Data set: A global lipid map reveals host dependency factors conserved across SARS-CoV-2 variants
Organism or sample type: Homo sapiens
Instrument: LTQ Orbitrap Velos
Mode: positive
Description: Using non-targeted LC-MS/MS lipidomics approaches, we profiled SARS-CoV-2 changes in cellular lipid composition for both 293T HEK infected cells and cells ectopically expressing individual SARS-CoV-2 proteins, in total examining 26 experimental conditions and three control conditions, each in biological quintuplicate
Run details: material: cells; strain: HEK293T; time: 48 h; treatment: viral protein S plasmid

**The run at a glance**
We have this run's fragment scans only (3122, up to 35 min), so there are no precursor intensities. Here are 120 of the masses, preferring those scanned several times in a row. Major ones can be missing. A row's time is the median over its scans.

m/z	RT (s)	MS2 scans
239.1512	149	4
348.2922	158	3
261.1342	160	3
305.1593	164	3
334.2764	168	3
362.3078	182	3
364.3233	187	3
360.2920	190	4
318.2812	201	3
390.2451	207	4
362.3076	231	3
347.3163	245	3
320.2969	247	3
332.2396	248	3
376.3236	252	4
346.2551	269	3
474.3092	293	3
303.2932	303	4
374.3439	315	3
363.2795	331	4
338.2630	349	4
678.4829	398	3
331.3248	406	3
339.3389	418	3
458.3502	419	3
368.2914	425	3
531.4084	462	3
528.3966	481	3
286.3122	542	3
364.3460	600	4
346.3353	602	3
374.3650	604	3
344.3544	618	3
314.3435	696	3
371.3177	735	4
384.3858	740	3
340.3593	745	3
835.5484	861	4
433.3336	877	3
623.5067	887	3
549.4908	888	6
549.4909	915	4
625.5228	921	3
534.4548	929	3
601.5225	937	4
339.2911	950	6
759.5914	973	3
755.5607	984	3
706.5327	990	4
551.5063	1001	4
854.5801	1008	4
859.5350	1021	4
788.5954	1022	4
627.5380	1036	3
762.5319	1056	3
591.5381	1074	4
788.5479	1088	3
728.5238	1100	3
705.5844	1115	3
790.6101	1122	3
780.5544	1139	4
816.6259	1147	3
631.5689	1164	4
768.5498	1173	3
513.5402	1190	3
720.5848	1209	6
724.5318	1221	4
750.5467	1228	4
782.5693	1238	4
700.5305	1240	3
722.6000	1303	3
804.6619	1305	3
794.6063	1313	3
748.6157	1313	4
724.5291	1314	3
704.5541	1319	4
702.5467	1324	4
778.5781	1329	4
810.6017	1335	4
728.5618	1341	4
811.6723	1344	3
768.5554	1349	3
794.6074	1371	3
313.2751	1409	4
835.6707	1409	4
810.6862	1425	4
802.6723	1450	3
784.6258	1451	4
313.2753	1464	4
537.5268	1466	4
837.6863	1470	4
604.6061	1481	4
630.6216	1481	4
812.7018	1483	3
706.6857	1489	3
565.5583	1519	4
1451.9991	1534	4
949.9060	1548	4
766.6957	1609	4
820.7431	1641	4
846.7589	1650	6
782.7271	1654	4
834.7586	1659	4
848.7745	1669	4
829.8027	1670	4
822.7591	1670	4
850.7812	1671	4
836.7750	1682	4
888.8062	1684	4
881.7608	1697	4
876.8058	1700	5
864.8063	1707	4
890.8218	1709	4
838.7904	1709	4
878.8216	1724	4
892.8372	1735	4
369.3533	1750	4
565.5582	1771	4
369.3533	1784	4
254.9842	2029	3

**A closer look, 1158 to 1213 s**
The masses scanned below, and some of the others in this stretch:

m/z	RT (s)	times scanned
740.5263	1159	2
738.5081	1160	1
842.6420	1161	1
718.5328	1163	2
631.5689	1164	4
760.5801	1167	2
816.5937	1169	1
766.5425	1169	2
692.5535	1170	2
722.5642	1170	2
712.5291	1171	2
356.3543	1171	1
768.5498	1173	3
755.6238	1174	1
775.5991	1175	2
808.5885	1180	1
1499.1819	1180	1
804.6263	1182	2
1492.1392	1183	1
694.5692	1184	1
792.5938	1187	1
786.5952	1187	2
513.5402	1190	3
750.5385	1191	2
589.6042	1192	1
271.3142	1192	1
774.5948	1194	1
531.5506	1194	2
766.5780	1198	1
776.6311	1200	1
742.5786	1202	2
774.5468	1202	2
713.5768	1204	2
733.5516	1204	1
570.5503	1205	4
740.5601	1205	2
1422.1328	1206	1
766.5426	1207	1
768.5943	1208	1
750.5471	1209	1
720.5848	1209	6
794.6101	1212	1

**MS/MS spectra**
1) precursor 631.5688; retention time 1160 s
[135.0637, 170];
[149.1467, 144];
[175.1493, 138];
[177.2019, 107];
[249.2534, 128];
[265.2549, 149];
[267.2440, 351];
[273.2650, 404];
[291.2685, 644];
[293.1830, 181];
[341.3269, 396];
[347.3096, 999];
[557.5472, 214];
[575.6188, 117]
Tentative composition C41H75O4+. Much of the strong signal is not assigned to this ion.

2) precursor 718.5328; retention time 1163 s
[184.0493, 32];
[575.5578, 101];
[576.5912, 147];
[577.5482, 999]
Tentative composition C39H75NO8P+. What was isolated is the M+2 isotope of that ion. Estimated probability 0.54.

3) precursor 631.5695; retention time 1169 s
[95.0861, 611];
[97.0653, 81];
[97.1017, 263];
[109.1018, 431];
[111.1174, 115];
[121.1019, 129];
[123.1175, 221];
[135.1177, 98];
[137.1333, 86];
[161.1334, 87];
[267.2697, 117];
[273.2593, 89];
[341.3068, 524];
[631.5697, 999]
Likely formula C41H76O5 ([M+H-H2O]+, ion C41H75O4+). Estimated probability 0.91. Likely class: Glycerolipids.
Annotated peaks: 95.0861 C7H11+ | 97.0653 C6H9O+ | 97.1017 C7H13+ | 109.1018 C8H13+ | 111.1174 C8H15+ | 121.1019 C9H13+ | 123.1175 C9H15+ | 135.1177 C10H15+ | 137.1333 C10H17+ | 161.1334 C12H17+ | 267.2697 C18H35O+ | 273.2593 C20H33+ | 341.3068 C21H41O3+ | 631.5697 C41H75O4+ (precursor)

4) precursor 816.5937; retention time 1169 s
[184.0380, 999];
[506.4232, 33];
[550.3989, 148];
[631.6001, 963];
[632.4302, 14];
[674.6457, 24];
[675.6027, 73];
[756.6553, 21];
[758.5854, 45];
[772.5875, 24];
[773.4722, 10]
Tentative composition C48H83NO7P+. This scan alone may not settle the call. Estimated probability 0.75.
Annotated peaks: 184.0380 C4H11NO5P+

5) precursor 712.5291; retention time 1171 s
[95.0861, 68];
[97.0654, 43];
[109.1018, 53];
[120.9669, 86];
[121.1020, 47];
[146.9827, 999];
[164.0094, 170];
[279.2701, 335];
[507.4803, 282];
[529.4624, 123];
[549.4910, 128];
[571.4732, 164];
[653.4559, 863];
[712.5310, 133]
Likely the lipid PC O-30:1 (C38H76NO7P, [M+Na]+). Estimated probability 0.87.
Annotated peaks: 95.0861 C7H11+ | 97.0654 C6H9O+ | 109.1018 C8H13+ | 121.1020 C9H13+ | 146.9827 C2H5NaO4P+ | 164.0094 C2H8NNaO4P+ | 279.2701 C19H35O+ | 507.4803 C33H63O3+ | 529.4624 C33H62NaO3+ | 549.4910 C35H65O4+ | 653.4559 C35H67NaO7P+ | 712.5310 C38H76NNaO7P+ (precursor)

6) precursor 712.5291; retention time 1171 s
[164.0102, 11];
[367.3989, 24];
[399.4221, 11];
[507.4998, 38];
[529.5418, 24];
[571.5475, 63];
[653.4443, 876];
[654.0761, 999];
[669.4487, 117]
Composition C38H76NNaO7P+; not identified further. This scan alone may not settle the call. Much of the strong signal is not assigned to this ion.

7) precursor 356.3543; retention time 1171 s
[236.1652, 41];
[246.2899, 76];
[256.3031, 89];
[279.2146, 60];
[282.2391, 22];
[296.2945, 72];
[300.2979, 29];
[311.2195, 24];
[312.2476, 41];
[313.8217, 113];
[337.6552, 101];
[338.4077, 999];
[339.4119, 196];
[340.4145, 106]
Composition C22H46NO2+; not identified further. Much of the strong signal is not assigned to this ion.

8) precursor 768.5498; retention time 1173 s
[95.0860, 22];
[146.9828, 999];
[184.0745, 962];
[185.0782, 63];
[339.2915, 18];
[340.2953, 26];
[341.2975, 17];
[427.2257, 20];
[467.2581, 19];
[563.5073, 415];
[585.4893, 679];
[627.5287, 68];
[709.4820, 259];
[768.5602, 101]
Tentative composition C43H77NO8P+. What was isolated is the M+2 isotope of that ion. Estimated probability 0.72.

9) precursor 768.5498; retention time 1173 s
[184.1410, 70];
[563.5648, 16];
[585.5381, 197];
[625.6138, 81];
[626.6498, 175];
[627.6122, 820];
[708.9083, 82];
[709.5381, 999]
Tentative composition C43H77NO8P+. What was isolated is the M+2 isotope of that ion.

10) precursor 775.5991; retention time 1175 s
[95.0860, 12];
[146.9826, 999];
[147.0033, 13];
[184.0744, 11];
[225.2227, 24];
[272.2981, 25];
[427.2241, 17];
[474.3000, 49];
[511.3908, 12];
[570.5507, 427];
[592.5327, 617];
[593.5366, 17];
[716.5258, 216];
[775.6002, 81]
Tentative composition C42H84N2O8P+. Estimated probability 0.73. Likely class: Glycerophospholipids. This scan alone may not settle the call.
Annotated peaks: 474.3000 C24H45NO6P+ | 570.5507 C35H72NO4+ | 592.5327 C37H70NO4+ | 716.5258 C39H75NO8P+ | 775.6002 C42H84N2O8P+ (precursor)

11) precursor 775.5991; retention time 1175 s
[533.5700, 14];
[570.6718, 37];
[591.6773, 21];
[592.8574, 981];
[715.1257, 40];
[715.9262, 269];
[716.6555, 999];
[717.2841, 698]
Tentative composition C42H84N2O8P+. Much of the strong signal is not assigned to this ion.

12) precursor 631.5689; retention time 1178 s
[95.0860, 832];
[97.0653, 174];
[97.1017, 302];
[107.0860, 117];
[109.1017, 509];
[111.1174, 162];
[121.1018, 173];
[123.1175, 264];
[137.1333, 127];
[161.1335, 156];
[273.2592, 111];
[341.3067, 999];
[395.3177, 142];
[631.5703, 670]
Likely formula C41H76O5 ([M+H-H2O]+, ion C41H75O4+). Estimated probability 0.91. Likely class: Glycerolipids.
Annotated peaks: 95.0860 C7H11+ | 97.0653 C6H9O+ | 97.1017 C7H13+ | 107.0860 C8H11+ | 109.1017 C8H13+ | 111.1174 C8H15+ | 121.1018 C9H13+ | 123.1175 C9H15+ | 137.1333 C10H17+ | 161.1335 C12H17+ | 273.2592 C20H33+ | 341.3067 C21H41O3+ | 395.3177 C24H43O4+ | 631.5703 C41H75O4+ (precursor)

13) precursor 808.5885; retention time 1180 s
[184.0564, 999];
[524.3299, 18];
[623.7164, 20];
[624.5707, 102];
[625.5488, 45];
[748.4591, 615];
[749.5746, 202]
Tentative composition C46H83NO8P+.

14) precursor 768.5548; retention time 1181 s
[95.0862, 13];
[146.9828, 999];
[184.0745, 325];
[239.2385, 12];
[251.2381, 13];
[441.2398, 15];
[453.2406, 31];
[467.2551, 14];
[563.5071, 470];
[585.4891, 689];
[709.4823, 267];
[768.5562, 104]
Likely formula C41H80NO8P ([M+Na]+, ion C41H80NNaO8P+). Estimated probability 0.74.
Annotated peaks: 146.9828 C2H5NaO4P+ | 563.5071 C36H67O4+ | 709.4823 C38H71NaO8P+ | 768.5562 C41H80NNaO8P+ (precursor)

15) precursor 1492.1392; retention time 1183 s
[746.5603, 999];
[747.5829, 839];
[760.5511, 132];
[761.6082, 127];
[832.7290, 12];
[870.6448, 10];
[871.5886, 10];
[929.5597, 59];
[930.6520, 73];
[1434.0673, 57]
Tentative composition C82H161N2O16P2+. Another ion of the same compound would help confirm this. Much of the strong signal is not assigned to this ion.

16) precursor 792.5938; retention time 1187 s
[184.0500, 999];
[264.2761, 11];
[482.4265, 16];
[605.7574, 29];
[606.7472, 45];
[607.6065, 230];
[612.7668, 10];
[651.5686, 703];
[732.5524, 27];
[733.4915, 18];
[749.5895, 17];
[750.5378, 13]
Tentative composition C46H83NO7P+. This scan alone may not settle the call. Estimated probability 0.77.
Annotated peaks: 607.6065 C40H79O3+

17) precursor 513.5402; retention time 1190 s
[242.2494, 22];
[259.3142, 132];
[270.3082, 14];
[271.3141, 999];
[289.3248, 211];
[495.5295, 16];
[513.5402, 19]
Reads as inorganic or metal-containing ion. This scan alone may not settle the call. Estimated probability 0.77.

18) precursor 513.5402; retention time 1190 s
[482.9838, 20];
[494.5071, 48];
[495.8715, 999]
Reads as inorganic or metal-containing ion. This scan alone may not settle the call. Estimated probability 0.78.

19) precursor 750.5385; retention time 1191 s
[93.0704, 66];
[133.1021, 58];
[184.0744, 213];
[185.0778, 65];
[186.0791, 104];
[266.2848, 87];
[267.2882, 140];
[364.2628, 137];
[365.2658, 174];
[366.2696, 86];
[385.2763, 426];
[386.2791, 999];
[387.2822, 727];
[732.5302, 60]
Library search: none. Formula: undetermined. Low-mass fragments fit 133.1021 C10H13+, 93.0704 C7H9+.

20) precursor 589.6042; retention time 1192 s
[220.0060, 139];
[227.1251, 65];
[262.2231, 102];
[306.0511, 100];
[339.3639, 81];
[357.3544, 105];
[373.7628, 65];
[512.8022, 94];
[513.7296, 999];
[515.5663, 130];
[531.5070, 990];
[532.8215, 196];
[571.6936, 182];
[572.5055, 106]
Reads as inorganic or metal-containing ion. Estimated probability 0.65.

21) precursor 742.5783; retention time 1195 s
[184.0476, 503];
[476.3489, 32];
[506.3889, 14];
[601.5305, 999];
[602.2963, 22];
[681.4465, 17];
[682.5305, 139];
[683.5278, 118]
Tentative composition C42H81NO7P+. This scan alone may not settle the call.

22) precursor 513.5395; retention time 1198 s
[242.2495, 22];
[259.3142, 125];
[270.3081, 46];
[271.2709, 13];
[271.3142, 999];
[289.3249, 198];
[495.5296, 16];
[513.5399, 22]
Reads as inorganic or metal-containing ion. This scan alone may not settle the call. Estimated probability 0.78.

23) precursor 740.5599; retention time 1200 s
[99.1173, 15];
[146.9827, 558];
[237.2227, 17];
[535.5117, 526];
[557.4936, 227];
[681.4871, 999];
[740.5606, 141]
Tentatively the lipid PC O-32:1 (C40H80NO7P, [M+Na]+). Estimated probability 0.55.
Annotated peaks: 146.9827 C2H5NaO4P+ | 535.5117 C35H67O3+ | 557.4936 C35H66NaO3+ | 681.4871 C37H71NaO7P+ | 740.5606 C40H80NNaO7P+ (precursor)

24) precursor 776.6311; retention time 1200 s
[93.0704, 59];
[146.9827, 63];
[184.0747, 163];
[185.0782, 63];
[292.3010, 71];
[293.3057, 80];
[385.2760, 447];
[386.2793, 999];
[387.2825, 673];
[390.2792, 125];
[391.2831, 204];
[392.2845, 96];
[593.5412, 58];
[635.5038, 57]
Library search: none. Formula: undetermined. Low-mass fragments fit 93.0704 C7H9+.

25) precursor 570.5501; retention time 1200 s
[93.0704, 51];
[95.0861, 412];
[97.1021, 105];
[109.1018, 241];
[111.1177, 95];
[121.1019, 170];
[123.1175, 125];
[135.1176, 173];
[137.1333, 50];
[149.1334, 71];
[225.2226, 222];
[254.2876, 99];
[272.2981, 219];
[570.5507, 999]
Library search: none. Formula candidates: C35H72NO4+, score 0.19. Low-mass fragments fit 149.1334 C11H17+, 137.1333 C10H17+, 135.1176 C10H15+, 123.1175 C9H15+, 121.1019 C9H13+, 111.1177 C8H15+, 109.1018 C8H13+, 97.1021 C7H13+, 95.0861 C7H11+, 93.0704 C7H9+.

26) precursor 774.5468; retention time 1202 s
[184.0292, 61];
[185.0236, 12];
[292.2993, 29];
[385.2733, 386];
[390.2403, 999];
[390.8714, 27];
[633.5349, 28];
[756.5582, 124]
Tentative composition C45H77NO7P+. This scan alone may not settle the call.

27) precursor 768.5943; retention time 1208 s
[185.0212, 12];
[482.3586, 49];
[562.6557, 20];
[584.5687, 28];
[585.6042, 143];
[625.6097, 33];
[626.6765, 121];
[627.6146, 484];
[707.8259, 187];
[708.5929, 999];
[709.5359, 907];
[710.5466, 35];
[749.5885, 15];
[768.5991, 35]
Tentative composition C44H83NO7P+.

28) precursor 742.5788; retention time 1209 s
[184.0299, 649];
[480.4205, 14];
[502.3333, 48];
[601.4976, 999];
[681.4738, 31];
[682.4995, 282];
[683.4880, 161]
Tentative composition C42H81NO7P+. This scan alone may not settle the call. Estimated probability 0.79.
Annotated peaks: 184.0299 C8H9O3P+• | 502.3333 C26H49NO6P+ | 601.4976 C35H70O5P+ | 682.4995 C39H71O7P+•

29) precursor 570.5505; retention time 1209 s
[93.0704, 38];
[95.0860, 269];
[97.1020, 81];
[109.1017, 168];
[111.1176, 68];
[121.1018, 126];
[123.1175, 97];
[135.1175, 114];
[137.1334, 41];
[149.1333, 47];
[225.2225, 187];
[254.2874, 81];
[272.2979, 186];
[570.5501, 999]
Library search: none. Formula: undetermined. Low-mass fragments fit 149.1333 C11H17+, 137.1334 C10H17+, 135.1175 C10H15+, 123.1175 C9H15+, 121.1018 C9H13+, 111.1176 C8H15+, 109.1017 C8H13+, 97.1020 C7H13+, 95.0860 C7H11+, 93.0704 C7H9+.

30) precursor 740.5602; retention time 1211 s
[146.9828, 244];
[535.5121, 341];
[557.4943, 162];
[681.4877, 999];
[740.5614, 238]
Tentatively the lipid PC O-32:1 (C40H80NO7P, [M+Na]+). Estimated probability 0.55.
Annotated peaks: 146.9828 C2H5NaO4P+ | 535.5121 C35H67O3+ | 681.4877 C37H71NaO7P+ | 740.5614 C40H80NNaO7P+ (precursor)

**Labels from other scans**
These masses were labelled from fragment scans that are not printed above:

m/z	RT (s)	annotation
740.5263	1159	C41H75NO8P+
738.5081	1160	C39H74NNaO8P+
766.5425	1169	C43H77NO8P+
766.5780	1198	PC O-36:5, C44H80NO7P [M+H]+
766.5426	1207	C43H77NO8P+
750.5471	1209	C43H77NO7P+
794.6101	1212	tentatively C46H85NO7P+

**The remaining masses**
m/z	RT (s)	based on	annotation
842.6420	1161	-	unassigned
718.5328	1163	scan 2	perhaps an isotope peak of C39H75NO8P+
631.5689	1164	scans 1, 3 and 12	probably C41H76O5 [M+H-H2O]+
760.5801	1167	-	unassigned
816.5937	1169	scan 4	tentatively C48H83NO7P+
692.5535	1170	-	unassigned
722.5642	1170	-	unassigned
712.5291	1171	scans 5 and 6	likely PC O-30:1, C38H76NO7P [M+Na]+
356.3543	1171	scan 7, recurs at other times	probably C22H46NO2+ (the spectrum may be mixed) (perhaps background, or a peak's tail)
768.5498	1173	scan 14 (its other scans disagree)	probably C41H80NO8P [M+Na]+
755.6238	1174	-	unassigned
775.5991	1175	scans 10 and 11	tentatively C42H84N2O8P+
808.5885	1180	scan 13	tentatively C46H83NO8P+
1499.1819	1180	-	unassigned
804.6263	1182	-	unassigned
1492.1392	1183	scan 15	tentatively C82H161N2O16P2+ (the spectrum may be mixed)
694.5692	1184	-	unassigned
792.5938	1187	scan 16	tentatively C46H83NO7P+
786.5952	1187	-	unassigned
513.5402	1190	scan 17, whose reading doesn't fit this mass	unassigned
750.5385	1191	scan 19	unassigned
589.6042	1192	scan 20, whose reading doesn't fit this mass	unassigned
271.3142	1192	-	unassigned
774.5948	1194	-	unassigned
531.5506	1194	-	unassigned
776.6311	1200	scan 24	unassigned
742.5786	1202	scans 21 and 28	tentatively C42H81NO7P+
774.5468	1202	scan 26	tentatively C45H77NO7P+
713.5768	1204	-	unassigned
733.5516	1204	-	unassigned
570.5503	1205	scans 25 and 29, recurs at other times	unassigned (perhaps background, or a peak's tail)
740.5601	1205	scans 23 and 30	tentatively PC O-32:1, C40H80NO7P [M+Na]+
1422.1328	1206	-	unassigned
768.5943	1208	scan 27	tentatively C44H83NO7P+
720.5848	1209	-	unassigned